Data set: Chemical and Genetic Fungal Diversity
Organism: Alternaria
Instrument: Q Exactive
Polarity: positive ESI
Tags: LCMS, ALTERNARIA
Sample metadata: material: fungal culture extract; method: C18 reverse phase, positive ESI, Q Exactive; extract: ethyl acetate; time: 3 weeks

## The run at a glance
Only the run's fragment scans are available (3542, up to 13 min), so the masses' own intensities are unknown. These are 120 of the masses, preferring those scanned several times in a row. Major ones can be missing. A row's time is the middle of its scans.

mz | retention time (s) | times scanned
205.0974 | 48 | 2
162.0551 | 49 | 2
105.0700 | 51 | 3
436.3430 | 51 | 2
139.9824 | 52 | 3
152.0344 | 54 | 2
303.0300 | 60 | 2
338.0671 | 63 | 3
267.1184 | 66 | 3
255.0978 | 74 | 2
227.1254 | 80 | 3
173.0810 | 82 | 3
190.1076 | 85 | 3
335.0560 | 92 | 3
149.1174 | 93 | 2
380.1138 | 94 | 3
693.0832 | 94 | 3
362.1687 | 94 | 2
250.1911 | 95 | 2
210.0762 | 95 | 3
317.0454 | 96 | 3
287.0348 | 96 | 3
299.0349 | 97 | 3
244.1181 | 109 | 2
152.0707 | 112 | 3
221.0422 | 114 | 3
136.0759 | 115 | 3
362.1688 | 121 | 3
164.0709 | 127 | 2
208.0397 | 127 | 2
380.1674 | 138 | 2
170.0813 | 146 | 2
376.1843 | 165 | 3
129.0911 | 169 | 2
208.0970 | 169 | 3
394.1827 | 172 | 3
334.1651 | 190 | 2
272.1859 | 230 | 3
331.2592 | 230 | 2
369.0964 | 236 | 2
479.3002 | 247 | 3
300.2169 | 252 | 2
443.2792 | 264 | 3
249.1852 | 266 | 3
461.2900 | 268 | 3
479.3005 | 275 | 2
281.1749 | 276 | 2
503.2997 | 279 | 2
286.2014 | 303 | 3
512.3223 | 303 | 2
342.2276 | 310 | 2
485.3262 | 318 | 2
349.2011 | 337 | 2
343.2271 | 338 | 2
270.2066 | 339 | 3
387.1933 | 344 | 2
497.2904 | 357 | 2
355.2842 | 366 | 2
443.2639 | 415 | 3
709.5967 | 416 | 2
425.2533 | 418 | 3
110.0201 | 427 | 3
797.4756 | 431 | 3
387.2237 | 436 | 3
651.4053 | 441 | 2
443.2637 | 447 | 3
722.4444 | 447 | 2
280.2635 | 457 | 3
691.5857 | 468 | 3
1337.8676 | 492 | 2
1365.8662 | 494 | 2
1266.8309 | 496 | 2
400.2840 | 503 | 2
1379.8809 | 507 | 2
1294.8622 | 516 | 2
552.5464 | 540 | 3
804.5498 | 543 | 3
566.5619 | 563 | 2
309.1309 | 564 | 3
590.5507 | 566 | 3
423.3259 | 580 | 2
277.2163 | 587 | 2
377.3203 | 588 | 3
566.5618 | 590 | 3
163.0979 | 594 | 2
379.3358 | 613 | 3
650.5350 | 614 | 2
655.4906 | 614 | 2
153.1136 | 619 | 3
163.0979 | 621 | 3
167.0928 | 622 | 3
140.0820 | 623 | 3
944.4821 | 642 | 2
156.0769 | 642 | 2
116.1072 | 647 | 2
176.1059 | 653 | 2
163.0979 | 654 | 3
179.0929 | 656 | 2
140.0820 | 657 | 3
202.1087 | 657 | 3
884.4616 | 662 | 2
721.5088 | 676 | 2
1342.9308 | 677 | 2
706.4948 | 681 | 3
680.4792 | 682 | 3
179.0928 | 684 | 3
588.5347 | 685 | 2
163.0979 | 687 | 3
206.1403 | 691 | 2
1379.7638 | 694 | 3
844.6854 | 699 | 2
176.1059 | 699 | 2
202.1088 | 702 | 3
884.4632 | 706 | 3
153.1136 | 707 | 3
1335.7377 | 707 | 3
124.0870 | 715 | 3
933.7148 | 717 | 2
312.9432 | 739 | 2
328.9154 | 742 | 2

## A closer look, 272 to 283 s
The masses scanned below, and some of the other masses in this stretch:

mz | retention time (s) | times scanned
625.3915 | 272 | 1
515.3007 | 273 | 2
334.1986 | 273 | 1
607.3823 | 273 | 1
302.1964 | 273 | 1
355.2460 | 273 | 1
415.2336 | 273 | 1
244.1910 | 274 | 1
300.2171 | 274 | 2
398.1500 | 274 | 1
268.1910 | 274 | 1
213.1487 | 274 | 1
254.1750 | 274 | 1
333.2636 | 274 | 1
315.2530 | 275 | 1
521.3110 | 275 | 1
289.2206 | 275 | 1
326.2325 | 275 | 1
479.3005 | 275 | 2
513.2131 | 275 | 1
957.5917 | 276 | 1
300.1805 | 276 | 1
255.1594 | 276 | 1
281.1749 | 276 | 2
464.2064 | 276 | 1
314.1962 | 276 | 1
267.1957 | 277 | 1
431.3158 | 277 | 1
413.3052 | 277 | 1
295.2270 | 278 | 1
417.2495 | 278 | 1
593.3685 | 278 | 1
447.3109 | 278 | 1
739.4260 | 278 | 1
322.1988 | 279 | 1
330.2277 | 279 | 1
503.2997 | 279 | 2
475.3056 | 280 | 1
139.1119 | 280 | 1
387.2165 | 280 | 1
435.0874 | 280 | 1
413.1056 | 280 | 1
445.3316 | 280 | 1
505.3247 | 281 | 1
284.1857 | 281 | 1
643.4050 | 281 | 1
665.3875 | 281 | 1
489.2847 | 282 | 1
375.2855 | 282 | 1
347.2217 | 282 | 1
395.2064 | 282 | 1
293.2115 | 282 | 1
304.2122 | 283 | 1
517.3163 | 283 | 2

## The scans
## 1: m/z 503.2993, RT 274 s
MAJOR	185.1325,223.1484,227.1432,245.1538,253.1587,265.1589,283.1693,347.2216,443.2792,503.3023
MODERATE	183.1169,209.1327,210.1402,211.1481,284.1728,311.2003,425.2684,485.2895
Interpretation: Tentative composition C29H43O7+.
Peak formulas, by exact mass:
m/z 183.1169 C14H15+
m/z 185.1325 C14H17+
m/z 209.1327 C16H17+
m/z 210.1402 C16H18+•
m/z 211.1481 C16H19+
m/z 223.1484 C17H19+
m/z 227.1432 C16H19O+
m/z 245.1538 C16H21O2+
m/z 253.1587 C18H21O+
m/z 265.1589 C19H21O+
m/z 283.1693 C19H23O2+
m/z 311.2003 C21H27O2+
m/z 347.2216 C21H31O4+
m/z 425.2684 C27H37O4+ (C2H6O3 lost)
m/z 443.2792 C27H39O5+ (C2H4O2 lost)
m/z 485.2895 C29H41O6+ (H2O lost)
m/z 503.3023 C29H43O7+ (precursor)

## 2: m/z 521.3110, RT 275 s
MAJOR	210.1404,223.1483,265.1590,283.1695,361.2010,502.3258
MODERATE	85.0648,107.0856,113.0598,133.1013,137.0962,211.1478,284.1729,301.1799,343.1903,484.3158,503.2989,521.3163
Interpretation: Ion formula C29H45O8+; adduct and structure open.
Peak formulas, by exact mass:
m/z 85.0648 C5H9O+
m/z 107.0856 C8H11+
m/z 113.0598 C6H9O2+
m/z 133.1013 C10H13+
m/z 137.0962 C9H13O+
m/z 210.1404 C16H18+•
m/z 211.1478 C16H19+
m/z 223.1483 C17H19+
m/z 265.1590 C19H21O+
m/z 283.1695 C19H23O2+
m/z 301.1799 C19H25O3+
m/z 343.1903 C21H27O4+
m/z 361.2010 C21H29O5+
m/z 503.2989 C29H43O7+ (H2O lost)
m/z 521.3163 C29H45O8+ (precursor)

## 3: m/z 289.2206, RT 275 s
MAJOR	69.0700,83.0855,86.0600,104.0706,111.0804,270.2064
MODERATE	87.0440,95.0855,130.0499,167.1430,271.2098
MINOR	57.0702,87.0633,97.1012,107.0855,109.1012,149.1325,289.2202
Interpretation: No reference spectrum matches. No formula scored well. Small ions: 97.1012 C7H13+, 87.0440 C4H7O2+, 86.0600 C4H8NO+, 83.0855 C6H11+, 69.0700 C5H9+, 57.0702 C4H9+.

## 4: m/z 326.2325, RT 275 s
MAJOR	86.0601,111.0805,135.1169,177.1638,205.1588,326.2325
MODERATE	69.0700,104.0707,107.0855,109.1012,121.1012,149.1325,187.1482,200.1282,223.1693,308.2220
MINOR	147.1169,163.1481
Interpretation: Ion formula C18H32NO4+; adduct and structure open.
Peak formulas, by exact mass:
m/z 69.0700 C5H9+
m/z 86.0601 C4H8NO+
m/z 104.0707 C4H10NO2+
m/z 107.0855 C8H11+
m/z 109.1012 C8H13+
m/z 111.0805 C7H11O+
m/z 135.1169 C10H15+
m/z 147.1169 C11H15+
m/z 149.1325 C11H17+
m/z 163.1481 C12H19+
m/z 177.1638 C13H21+
m/z 200.1282 C10H18NO3+
m/z 205.1588 C14H21O+
m/z 223.1693 C14H23O2+
m/z 308.2220 C18H30NO3+ (H2O lost)
m/z 326.2325 C18H32NO4+ (precursor)

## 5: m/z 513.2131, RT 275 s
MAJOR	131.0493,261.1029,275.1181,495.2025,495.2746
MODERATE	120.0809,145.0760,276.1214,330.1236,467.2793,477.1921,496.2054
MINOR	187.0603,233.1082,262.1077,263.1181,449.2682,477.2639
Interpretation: Ion C29H29N4O5+, likely [M+H]+ of C29H28N4O5; structure open. Likely class: Carboxylic acids and derivatives.
Peak formulas, by exact mass:
m/z 120.0809 C8H10N+
m/z 131.0493 C9H7O+
m/z 145.0760 C9H9N2+
m/z 187.0603 C8H11O5+
m/z 233.1082 C16H13N2+
m/z 261.1029 C17H13N2O+
m/z 263.1181 C17H15N2O+
m/z 275.1181 C18H15N2O+
m/z 330.1236 C20H16N3O2+
m/z 477.1921 C29H25N4O3+ (2 H2O lost)
m/z 495.2025 C29H27N4O4+ (H2O lost)

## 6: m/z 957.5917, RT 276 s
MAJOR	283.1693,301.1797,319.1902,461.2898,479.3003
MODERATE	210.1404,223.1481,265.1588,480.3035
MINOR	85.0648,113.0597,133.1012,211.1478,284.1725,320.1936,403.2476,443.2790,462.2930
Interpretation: Tentative composition C54H85O14+. Another ion of the same compound would help confirm this.
Peak formulas, by exact mass:
m/z 85.0648 C5H9O+
m/z 113.0597 C6H9O2+
m/z 133.1012 C10H13+
m/z 210.1404 C16H18+•
m/z 211.1478 C16H19+
m/z 223.1481 C17H19+
m/z 265.1588 C19H21O+
m/z 283.1693 C19H23O2+
m/z 301.1797 C19H25O3+
m/z 319.1902 C19H27O4+
m/z 403.2476 C24H35O5+
m/z 443.2790 C27H39O5+
m/z 461.2898 C27H41O6+
m/z 479.3003 C27H43O7+

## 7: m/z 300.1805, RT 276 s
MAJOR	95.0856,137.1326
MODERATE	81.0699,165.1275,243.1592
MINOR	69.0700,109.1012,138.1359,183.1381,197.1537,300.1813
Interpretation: Ion formula C15H26NO5+; adduct and structure open.
Peak formulas, by exact mass:
m/z 69.0700 C5H9+
m/z 81.0699 C6H9+
m/z 95.0856 C7H11+
m/z 109.1012 C8H13+
m/z 137.1326 C10H17+
m/z 165.1275 C11H17O+
m/z 183.1381 C11H19O2+
m/z 243.1592 C13H23O4+ (C2H3NO lost)
m/z 300.1813 C15H26NO5+ (precursor)

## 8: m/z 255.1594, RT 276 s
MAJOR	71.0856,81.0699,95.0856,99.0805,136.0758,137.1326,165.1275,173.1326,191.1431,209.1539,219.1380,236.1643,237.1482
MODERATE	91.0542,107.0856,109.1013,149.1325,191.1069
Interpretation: Ion formula C14H23O4+; adduct and structure open.
Peak formulas, by exact mass:
m/z 71.0856 C5H11+
m/z 81.0699 C6H9+
m/z 91.0542 C7H7+
m/z 95.0856 C7H11+
m/z 99.0805 C6H11O+
m/z 107.0856 C8H11+
m/z 109.1013 C8H13+
m/z 137.1326 C10H17+
m/z 149.1325 C11H17+
m/z 165.1275 C11H17O+ (C3H6O3 lost)
m/z 173.1326 C13H17+
m/z 191.1069 C12H15O2+
m/z 191.1431 C13H19O+ (CH2O2 + H2O lost)
m/z 209.1539 C13H21O2+ (CH2O2 lost)
m/z 219.1380 C14H19O2+ (2 H2O lost)
m/z 237.1482 C14H21O3+ (H2O lost)

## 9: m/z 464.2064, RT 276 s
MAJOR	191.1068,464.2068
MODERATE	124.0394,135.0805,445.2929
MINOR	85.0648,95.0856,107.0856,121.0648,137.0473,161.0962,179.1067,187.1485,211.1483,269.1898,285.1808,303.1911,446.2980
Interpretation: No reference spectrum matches. No formula scored well. Small ions: 135.0805 C9H11O+, 124.0394 C6H6NO2+, 121.0648 C8H9O+, 107.0856 C8H11+, 95.0856 C7H11+, 85.0648 C5H9O+.

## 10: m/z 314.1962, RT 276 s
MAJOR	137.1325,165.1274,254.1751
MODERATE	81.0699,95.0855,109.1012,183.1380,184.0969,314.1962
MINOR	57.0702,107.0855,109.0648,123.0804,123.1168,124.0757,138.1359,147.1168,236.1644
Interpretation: Ion C16H28NO5+, likely [M+H]+ of C16H27NO5; structure open.
Peak formulas, by exact mass:
m/z 57.0702 C4H9+
m/z 81.0699 C6H9+
m/z 95.0855 C7H11+
m/z 107.0855 C8H11+
m/z 109.0648 C7H9O+
m/z 109.1012 C8H13+
m/z 123.0804 C8H11O+
m/z 124.0757 C7H10NO+
m/z 137.1325 C10H17+
m/z 147.1168 C11H15+
m/z 165.1274 C11H17O+
m/z 183.1380 C11H19O2+
m/z 184.0969 C9H14NO3+
m/z 236.1644 C14H22NO2+ (C2H6O3 lost)
m/z 254.1751 C14H24NO3+ (C2H4O2 lost)
m/z 314.1962 C16H28NO5+ (precursor)

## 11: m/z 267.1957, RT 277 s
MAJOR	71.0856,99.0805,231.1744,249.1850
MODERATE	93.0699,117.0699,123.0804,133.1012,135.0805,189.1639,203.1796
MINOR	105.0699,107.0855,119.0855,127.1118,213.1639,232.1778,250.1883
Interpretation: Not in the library, but it fragments like FA 18:2;O offset by -30.0470 = -C2H6. (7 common, 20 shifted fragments) Ion C16H27O3+, neutral C16H26O3. The link is tentative.
Peak formulas, by exact mass:
m/z 93.0699 C7H9+
m/z 99.0805 C6H11O+
m/z 105.0699 C8H9+
m/z 107.0855 C8H11+
m/z 117.0699 C9H9+
m/z 119.0855 C9H11+
m/z 123.0804 C8H11O+
m/z 127.1118 C8H15O+
m/z 133.1012 C10H13+
m/z 135.0805 C9H11O+
m/z 203.1796 C15H23+ (CH2O2 + H2O lost)
m/z 213.1639 C16H21+ (3 H2O lost)
m/z 231.1744 C16H23O+ (2 H2O lost)
m/z 249.1850 C16H25O2+ (H2O lost)

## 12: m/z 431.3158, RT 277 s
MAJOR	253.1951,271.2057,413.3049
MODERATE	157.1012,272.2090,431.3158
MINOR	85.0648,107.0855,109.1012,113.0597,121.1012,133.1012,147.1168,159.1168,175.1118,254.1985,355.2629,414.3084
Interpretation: Ion formula C27H43O4+; adduct and structure open. Likely class: Steroids and steroid derivatives.
Peak formulas, by exact mass:
m/z 85.0648 C5H9O+
m/z 107.0855 C8H11+
m/z 109.1012 C8H13+
m/z 113.0597 C6H9O2+
m/z 133.1012 C10H13+
m/z 147.1168 C11H15+
m/z 157.1012 C12H13+
m/z 159.1168 C12H15+
m/z 175.1118 C12H15O+
m/z 253.1951 C19H25+
m/z 271.2057 C19H27O+
m/z 355.2629 C24H35O2+ (C3H8O2 lost)
m/z 413.3049 C27H41O3+ (H2O lost)
m/z 431.3158 C27H43O4+ (precursor)

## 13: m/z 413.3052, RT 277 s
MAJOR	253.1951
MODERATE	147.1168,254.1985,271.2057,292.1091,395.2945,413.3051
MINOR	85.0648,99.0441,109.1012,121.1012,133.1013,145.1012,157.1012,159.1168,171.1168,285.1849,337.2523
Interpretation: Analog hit: diosgenin | CC1CCC2(OC1)OC1CC3C4CC=C5CC(O)CCC5(C)C4CCC3(C)C1C2C | [M+H-H2O]+ | delta +15.9949 | +O. 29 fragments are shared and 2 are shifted. Ion formula C27H41O3+. The scaffold is a hypothesis.
Peak formulas, by exact mass:
m/z 109.1012 C8H13+
m/z 133.1013 C10H13+
m/z 145.1012 C11H13+
m/z 147.1168 C11H15+
m/z 157.1012 C12H13+
m/z 159.1168 C12H15+
m/z 171.1168 C13H15+
m/z 253.1951 C19H25+
m/z 271.2057 C19H27O+
m/z 395.2945 C27H39O2+ (H2O lost)
m/z 413.3051 C27H41O3+ (precursor)

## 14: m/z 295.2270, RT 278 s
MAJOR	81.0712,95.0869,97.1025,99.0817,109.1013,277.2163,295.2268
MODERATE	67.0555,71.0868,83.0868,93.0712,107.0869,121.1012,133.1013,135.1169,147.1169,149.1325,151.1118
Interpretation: Ion formula C18H31O3+; adduct and structure open.
Peak formulas, by exact mass:
m/z 109.1013 C8H13+
m/z 133.1013 C10H13+
m/z 135.1169 C10H15+
m/z 147.1169 C11H15+
m/z 149.1325 C11H17+
m/z 151.1118 C10H15O+
m/z 277.2163 C18H29O2+ (H2O lost)
m/z 295.2268 C18H31O3+ (precursor)

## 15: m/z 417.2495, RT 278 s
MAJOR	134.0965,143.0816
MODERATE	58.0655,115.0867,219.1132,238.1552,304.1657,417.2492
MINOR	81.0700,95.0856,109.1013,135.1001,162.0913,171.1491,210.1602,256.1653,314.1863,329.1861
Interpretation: Ion C22H33N4O4+, likely [M+H]+ of C22H32N4O4; structure open. Likely class: Carboxylic acids and derivatives.
Peak formulas, by exact mass:
m/z 58.0655 C3H8N+
m/z 81.0700 C6H9+
m/z 95.0856 C7H11+
m/z 109.1013 C8H13+
m/z 115.0867 C5H11N2O+
m/z 134.0965 C9H12N+
m/z 143.0816 C6H11N2O2+
m/z 162.0913 C10H12NO+
m/z 171.1491 C9H19N2O+
m/z 210.1602 C11H20N3O+
m/z 219.1132 C12H15N2O2+
m/z 238.1552 C12H20N3O2+
m/z 256.1653 C12H22N3O3+
m/z 304.1657 C16H22N3O3+
m/z 314.1863 C18H24N3O2+
m/z 329.1861 C19H25N2O3+ (C3H8N2O lost)
m/z 417.2492 C22H33N4O4+ (precursor)
Possible structures for C22H32N4O4 [M+H]+ (probability):
CC(C)CC1N=C(O)C(C)N(C)C(=O)CN=C(O)C(Cc2ccccc2)N(C)C1=O (0.14)
CC(C)CC1NC(=O)C(Cc2ccccc2)N(C)C(=O)CNC(=O)C(C)N(C)C1=O (in silico) (0.03)
something else (0.83)

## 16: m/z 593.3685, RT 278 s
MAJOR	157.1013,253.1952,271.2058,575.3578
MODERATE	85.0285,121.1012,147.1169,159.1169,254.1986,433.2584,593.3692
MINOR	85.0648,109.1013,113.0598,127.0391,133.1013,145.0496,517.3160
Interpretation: Ion formula C33H53O9+; adduct and structure open.
Peak formulas, by exact mass:
m/z 85.0285 C4H5O2+
m/z 85.0648 C5H9O+
m/z 109.1013 C8H13+
m/z 113.0598 C6H9O2+
m/z 127.0391 C6H7O3+
m/z 133.1013 C10H13+
m/z 145.0496 C6H9O4+
m/z 147.1169 C11H15+
m/z 157.1013 C12H13+
m/z 159.1169 C12H15+
m/z 253.1952 C19H25+
m/z 271.2058 C19H27O+
m/z 433.2584 C25H37O6+
m/z 517.3160 C30H45O7+ (C3H8O2 lost)
m/z 575.3578 C33H51O8+ (H2O lost)
m/z 593.3692 C33H53O9+ (precursor)

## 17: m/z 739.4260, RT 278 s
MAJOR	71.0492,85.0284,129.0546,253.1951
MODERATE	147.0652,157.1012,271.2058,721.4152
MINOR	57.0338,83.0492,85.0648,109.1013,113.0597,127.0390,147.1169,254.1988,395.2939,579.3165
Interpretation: Tentatively CC1OC(OC2C(OC3CCC4(C)C(=CCC5C4CCC4(C)C5CC5OC6(CCC(CO)CO6)C(C)C54)C3)OC(CO)C(O)C2O)C(O)C(O)C1O or a related isomer (C39H62O13, [M+H]+).
Peak formulas, by exact mass:
m/z 57.0338 C3H5O+
m/z 71.0492 C4H7O+
m/z 83.0492 C5H7O+
m/z 85.0284 C4H5O2+
m/z 85.0648 C5H9O+
m/z 109.1013 C8H13+
m/z 113.0597 C6H9O2+
m/z 127.0390 C6H7O3+
m/z 129.0546 C6H9O3+
m/z 147.0652 C6H11O4+
m/z 147.1169 C11H15+
m/z 157.1012 C12H13+
m/z 253.1951 C19H25+
m/z 271.2058 C19H27O+
m/z 395.2939 C27H39O2+
m/z 579.3165 C31H47O10+
m/z 721.4152 C39H61O12+ (H2O lost)

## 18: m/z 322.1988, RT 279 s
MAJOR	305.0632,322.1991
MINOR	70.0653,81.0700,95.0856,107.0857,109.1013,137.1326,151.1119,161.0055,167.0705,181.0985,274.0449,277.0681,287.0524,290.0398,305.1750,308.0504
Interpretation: Ion formula C16H29NNaO4+; adduct and structure open. Another ion of the same compound would help confirm this.

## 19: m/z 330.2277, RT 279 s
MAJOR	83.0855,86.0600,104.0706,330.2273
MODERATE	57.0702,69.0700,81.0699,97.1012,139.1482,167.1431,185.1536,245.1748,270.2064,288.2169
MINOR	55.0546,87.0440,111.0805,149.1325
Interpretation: Ion formula C17H32NO5+; adduct and structure open.
Peak formulas, by exact mass:
m/z 55.0546 C4H7+
m/z 57.0702 C4H9+
m/z 69.0700 C5H9+
m/z 81.0699 C6H9+
m/z 83.0855 C6H11+
m/z 86.0600 C4H8NO+
m/z 87.0440 C4H7O2+
m/z 97.1012 C7H13+
m/z 104.0706 C4H10NO2+
m/z 111.0805 C7H11O+
m/z 139.1482 C10H19+
m/z 149.1325 C11H17+
m/z 167.1431 C11H19O+
m/z 185.1536 C11H21O2+
m/z 245.1748 C13H25O4+ (C4H7NO lost)
m/z 270.2064 C15H28NO3+ (C2H4O2 lost)
m/z 288.2169 C15H30NO4+ (C2H2O lost)
m/z 330.2273 C17H32NO5+ (precursor)

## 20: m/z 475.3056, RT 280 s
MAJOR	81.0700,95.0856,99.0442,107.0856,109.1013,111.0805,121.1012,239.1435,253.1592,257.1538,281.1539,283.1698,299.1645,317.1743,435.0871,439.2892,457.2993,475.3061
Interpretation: Ion formula C28H43O6+; adduct and structure open.
Peak formulas, by exact mass:
m/z 81.0700 C6H9+
m/z 95.0856 C7H11+
m/z 99.0442 C5H7O2+
m/z 107.0856 C8H11+
m/z 109.1013 C8H13+
m/z 111.0805 C7H11O+
m/z 239.1435 C17H19O+
m/z 253.1592 C18H21O+
m/z 257.1538 C17H21O2+
m/z 283.1698 C19H23O2+
m/z 299.1645 C19H23O3+
m/z 317.1743 C19H25O4+
m/z 475.3061 C28H43O6+ (precursor)

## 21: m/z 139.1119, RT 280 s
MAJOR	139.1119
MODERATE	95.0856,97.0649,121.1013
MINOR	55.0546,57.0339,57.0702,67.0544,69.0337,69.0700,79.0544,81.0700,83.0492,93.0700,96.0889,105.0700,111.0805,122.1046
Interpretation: Ion formula C9H15O+; adduct and structure open.
Peak formulas, by exact mass:
m/z 55.0546 C4H7+ (C5H8O lost)
m/z 57.0339 C3H5O+ (C6H10 lost)
m/z 57.0702 C4H9+ (C5H6O lost)
m/z 67.0544 C5H7+ (C4H8O lost)
m/z 69.0337 C4H5O+ (C5H10 lost)
m/z 69.0700 C5H9+ (C4H6O lost)
m/z 79.0544 C6H7+ (C3H8O lost)
m/z 81.0700 C6H9+ (C3H6O lost)
m/z 83.0492 C5H7O+ (C4H8 lost)
m/z 93.0700 C7H9+ (C2H6O lost)
m/z 95.0856 C7H11+ (C2H4O lost)
m/z 97.0649 C6H9O+ (C3H6 lost)
m/z 105.0700 C8H9+
m/z 111.0805 C7H11O+ (C2H4 lost)
m/z 139.1119 C9H15O+ (precursor)

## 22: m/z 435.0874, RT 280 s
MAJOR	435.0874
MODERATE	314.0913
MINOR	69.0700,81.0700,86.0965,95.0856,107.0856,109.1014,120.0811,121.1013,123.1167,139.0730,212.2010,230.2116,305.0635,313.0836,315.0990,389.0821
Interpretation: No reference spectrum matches. No formula scored well. Precursor loses CH2O2 to 389.0821. Small ions: 120.0811 C8H10N+, 109.1014 C8H13+, 107.0856 C8H11+, 95.0856 C7H11+, 86.0965 C5H12N+, 81.0700 C6H9+, 69.0700 C5H9+. Possible markers: 86.0965 (leucine or isoleucine immonium).

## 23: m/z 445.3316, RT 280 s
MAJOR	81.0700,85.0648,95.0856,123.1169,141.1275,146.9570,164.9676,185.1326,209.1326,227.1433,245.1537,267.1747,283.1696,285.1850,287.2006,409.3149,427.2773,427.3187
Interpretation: Ion formula C28H45O4+; adduct and structure open. Likely class: Steroids and steroid derivatives.
Peak formulas, by exact mass:
m/z 81.0700 C6H9+
m/z 85.0648 C5H9O+
m/z 95.0856 C7H11+
m/z 141.1275 C9H17O+
m/z 185.1326 C14H17+
m/z 209.1326 C16H17+
m/z 227.1433 C16H19O+
m/z 245.1537 C16H21O2+
m/z 285.1850 C19H25O2+
m/z 287.2006 C19H27O2+

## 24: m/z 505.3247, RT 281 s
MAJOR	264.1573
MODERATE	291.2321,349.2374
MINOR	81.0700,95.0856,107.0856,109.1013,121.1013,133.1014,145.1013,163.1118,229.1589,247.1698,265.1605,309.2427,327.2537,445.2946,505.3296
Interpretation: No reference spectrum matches. Ranked ion formulas (unconfirmed): C26H46N2NaO6+ 0.08. Small ions: 109.1013 C8H13+, 95.0856 C7H11+.

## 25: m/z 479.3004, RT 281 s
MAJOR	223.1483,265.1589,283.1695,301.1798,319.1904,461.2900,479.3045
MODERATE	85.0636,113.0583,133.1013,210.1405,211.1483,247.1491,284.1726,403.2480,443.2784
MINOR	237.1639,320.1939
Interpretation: Ion C27H43O7+, likely [M+H]+ of C27H42O7; structure open.
Peak formulas, by exact mass:
m/z 133.1013 C10H13+
m/z 210.1405 C16H18+•
m/z 211.1483 C16H19+
m/z 223.1483 C17H19+
m/z 237.1639 C18H21+
m/z 247.1491 C19H19+
m/z 301.1798 C19H25O3+
m/z 319.1904 C19H27O4+
m/z 403.2480 C24H35O5+ (C3H8O2 lost)
m/z 443.2784 C27H39O5+ (2 H2O lost)
m/z 461.2900 C27H41O6+ (H2O lost)
m/z 479.3045 C27H43O7+ (precursor)

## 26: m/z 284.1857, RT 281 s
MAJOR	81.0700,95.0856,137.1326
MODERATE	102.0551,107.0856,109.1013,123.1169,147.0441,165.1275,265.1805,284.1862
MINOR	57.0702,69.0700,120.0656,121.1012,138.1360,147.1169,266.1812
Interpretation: Ion formula C15H26NO4+; adduct and structure open.
Peak formulas, by exact mass:
m/z 57.0702 C4H9+
m/z 69.0700 C5H9+
m/z 81.0700 C6H9+
m/z 95.0856 C7H11+
m/z 102.0551 C4H8NO2+
m/z 107.0856 C8H11+
m/z 109.1013 C8H13+
m/z 120.0656 C4H10NO3+
m/z 137.1326 C10H17+
m/z 147.0441 C9H7O2+
m/z 147.1169 C11H15+
m/z 165.1275 C11H17O+
m/z 284.1862 C15H26NO4+ (precursor)

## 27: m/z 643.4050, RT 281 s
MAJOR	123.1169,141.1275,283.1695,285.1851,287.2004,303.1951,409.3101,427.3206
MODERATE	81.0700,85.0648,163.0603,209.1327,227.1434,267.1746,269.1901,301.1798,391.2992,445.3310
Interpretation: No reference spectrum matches. No formula scored well. Small ions: 163.0603 C6H11O5+, 141.1275 C9H17O+, 85.0648 C5H9O+, 81.0700 C6H9+. Possible markers: 163.0603 (hexose oxonium).

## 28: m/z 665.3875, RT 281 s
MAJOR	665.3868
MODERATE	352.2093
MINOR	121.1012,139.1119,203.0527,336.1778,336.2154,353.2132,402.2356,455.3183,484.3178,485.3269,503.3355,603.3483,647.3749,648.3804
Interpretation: Tentative composition C36H57O11+. A better scan would help confirm this.
Peak formulas, by exact mass:
m/z 139.1119 C9H15O+
m/z 485.3269 C30H45O5+
m/z 503.3355 C30H47O6+
m/z 665.3868 C36H57O11+ (precursor)

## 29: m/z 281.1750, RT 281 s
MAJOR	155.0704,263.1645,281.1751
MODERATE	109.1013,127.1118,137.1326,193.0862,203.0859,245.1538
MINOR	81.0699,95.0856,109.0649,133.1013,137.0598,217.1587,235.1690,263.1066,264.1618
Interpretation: Ion formula C16H25O4+; adduct and structure open.
Peak formulas, by exact mass:
m/z 81.0699 C6H9+
m/z 95.0856 C7H11+
m/z 109.0649 C7H9O+
m/z 109.1013 C8H13+
m/z 127.1118 C8H15O+
m/z 133.1013 C10H13+
m/z 137.0598 C8H9O2+
m/z 137.1326 C10H17+
m/z 155.0704 C8H11O3+
m/z 193.0862 C11H13O3+ (C5H12O lost)
m/z 217.1587 C15H21O+ (CH2O2 + H2O lost)
m/z 235.1690 C15H23O2+ (CH2O2 lost)
m/z 245.1538 C16H21O2+ (2 H2O lost)
m/z 263.1645 C16H23O3+ (H2O lost)
m/z 281.1751 C16H25O4+ (precursor)

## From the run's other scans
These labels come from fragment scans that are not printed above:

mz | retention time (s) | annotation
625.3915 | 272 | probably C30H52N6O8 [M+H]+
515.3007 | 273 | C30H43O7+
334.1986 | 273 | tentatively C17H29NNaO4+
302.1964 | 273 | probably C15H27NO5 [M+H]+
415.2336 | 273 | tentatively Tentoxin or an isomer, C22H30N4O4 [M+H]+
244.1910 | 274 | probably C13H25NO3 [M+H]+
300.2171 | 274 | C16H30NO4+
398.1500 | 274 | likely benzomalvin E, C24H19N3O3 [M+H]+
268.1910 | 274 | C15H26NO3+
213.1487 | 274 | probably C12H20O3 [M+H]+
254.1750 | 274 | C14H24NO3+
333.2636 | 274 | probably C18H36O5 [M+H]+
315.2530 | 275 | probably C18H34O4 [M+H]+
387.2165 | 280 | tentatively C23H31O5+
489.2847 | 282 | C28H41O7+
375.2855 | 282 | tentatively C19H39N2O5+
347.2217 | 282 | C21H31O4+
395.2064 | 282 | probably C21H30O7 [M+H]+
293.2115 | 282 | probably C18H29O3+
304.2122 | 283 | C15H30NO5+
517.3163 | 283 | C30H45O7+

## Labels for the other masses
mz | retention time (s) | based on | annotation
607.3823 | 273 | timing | probably [M+H-H2O]+ of the molecule that gives 625.3915 (C30H52N6O8)
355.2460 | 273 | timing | probably [M+Na]+ of the molecule that gives 333.2636 (C18H36O5)
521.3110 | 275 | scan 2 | C29H45O8+
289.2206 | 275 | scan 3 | no label
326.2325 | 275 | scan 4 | C18H32NO4+
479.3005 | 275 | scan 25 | probably C27H42O7 [M+H]+
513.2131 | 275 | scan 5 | probably C29H28N4O5 [M+H]+
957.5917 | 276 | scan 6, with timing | probably [2M+H]+ of the molecule that gives 479.3005 (C27H42O7)
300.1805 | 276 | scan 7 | C15H26NO5+
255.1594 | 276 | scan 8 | C14H23O4+
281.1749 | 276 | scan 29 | C16H25O4+
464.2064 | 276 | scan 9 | no label
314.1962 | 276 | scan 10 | probably C16H27NO5 [M+H]+
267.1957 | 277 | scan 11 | C16H27O3+
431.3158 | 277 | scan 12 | C27H43O4+
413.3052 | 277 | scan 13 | C27H41O3+
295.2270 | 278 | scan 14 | C18H31O3+
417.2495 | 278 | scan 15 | probably C22H32N4O4 [M+H]+
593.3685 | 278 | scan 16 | C33H53O9+
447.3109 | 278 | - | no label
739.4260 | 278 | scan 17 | tentatively CC1OC(OC2C(OC3CCC4(C)C(=CCC5C4CCC4(C)C5CC5OC6(CCC(CO)CO6)C(C)C54)C3)OC(CO)C(O)C2O)C(O)C(O)C1O or an isomer, C39H62O13 [M+H]+
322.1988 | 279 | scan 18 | probably C16H29NNaO4+
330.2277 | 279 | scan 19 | C17H32NO5+
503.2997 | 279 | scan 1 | tentatively C29H43O7+
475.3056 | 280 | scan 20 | C28H43O6+
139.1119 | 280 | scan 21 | C9H15O+
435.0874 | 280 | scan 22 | no label
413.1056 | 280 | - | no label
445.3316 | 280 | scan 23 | C28H45O4+
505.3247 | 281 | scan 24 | no label
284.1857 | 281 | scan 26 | C15H26NO4+
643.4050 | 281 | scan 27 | no label
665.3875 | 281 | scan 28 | tentatively C36H57O11+

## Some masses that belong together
- At 272 s, 2 masses probably come from one molecule, C30H52N6O8: 625.3915 [M+H]+ and 607.3823 [M+H-H2O]+.
- At 274 s, 2 masses probably come from one molecule, C18H36O5: 333.2636 [M+H]+ and 355.2460 [M+Na]+.
- At 275 s, 2 masses probably come from one molecule, C27H42O7: 479.3005 [M+H]+ and 957.5917 [2M+H]+.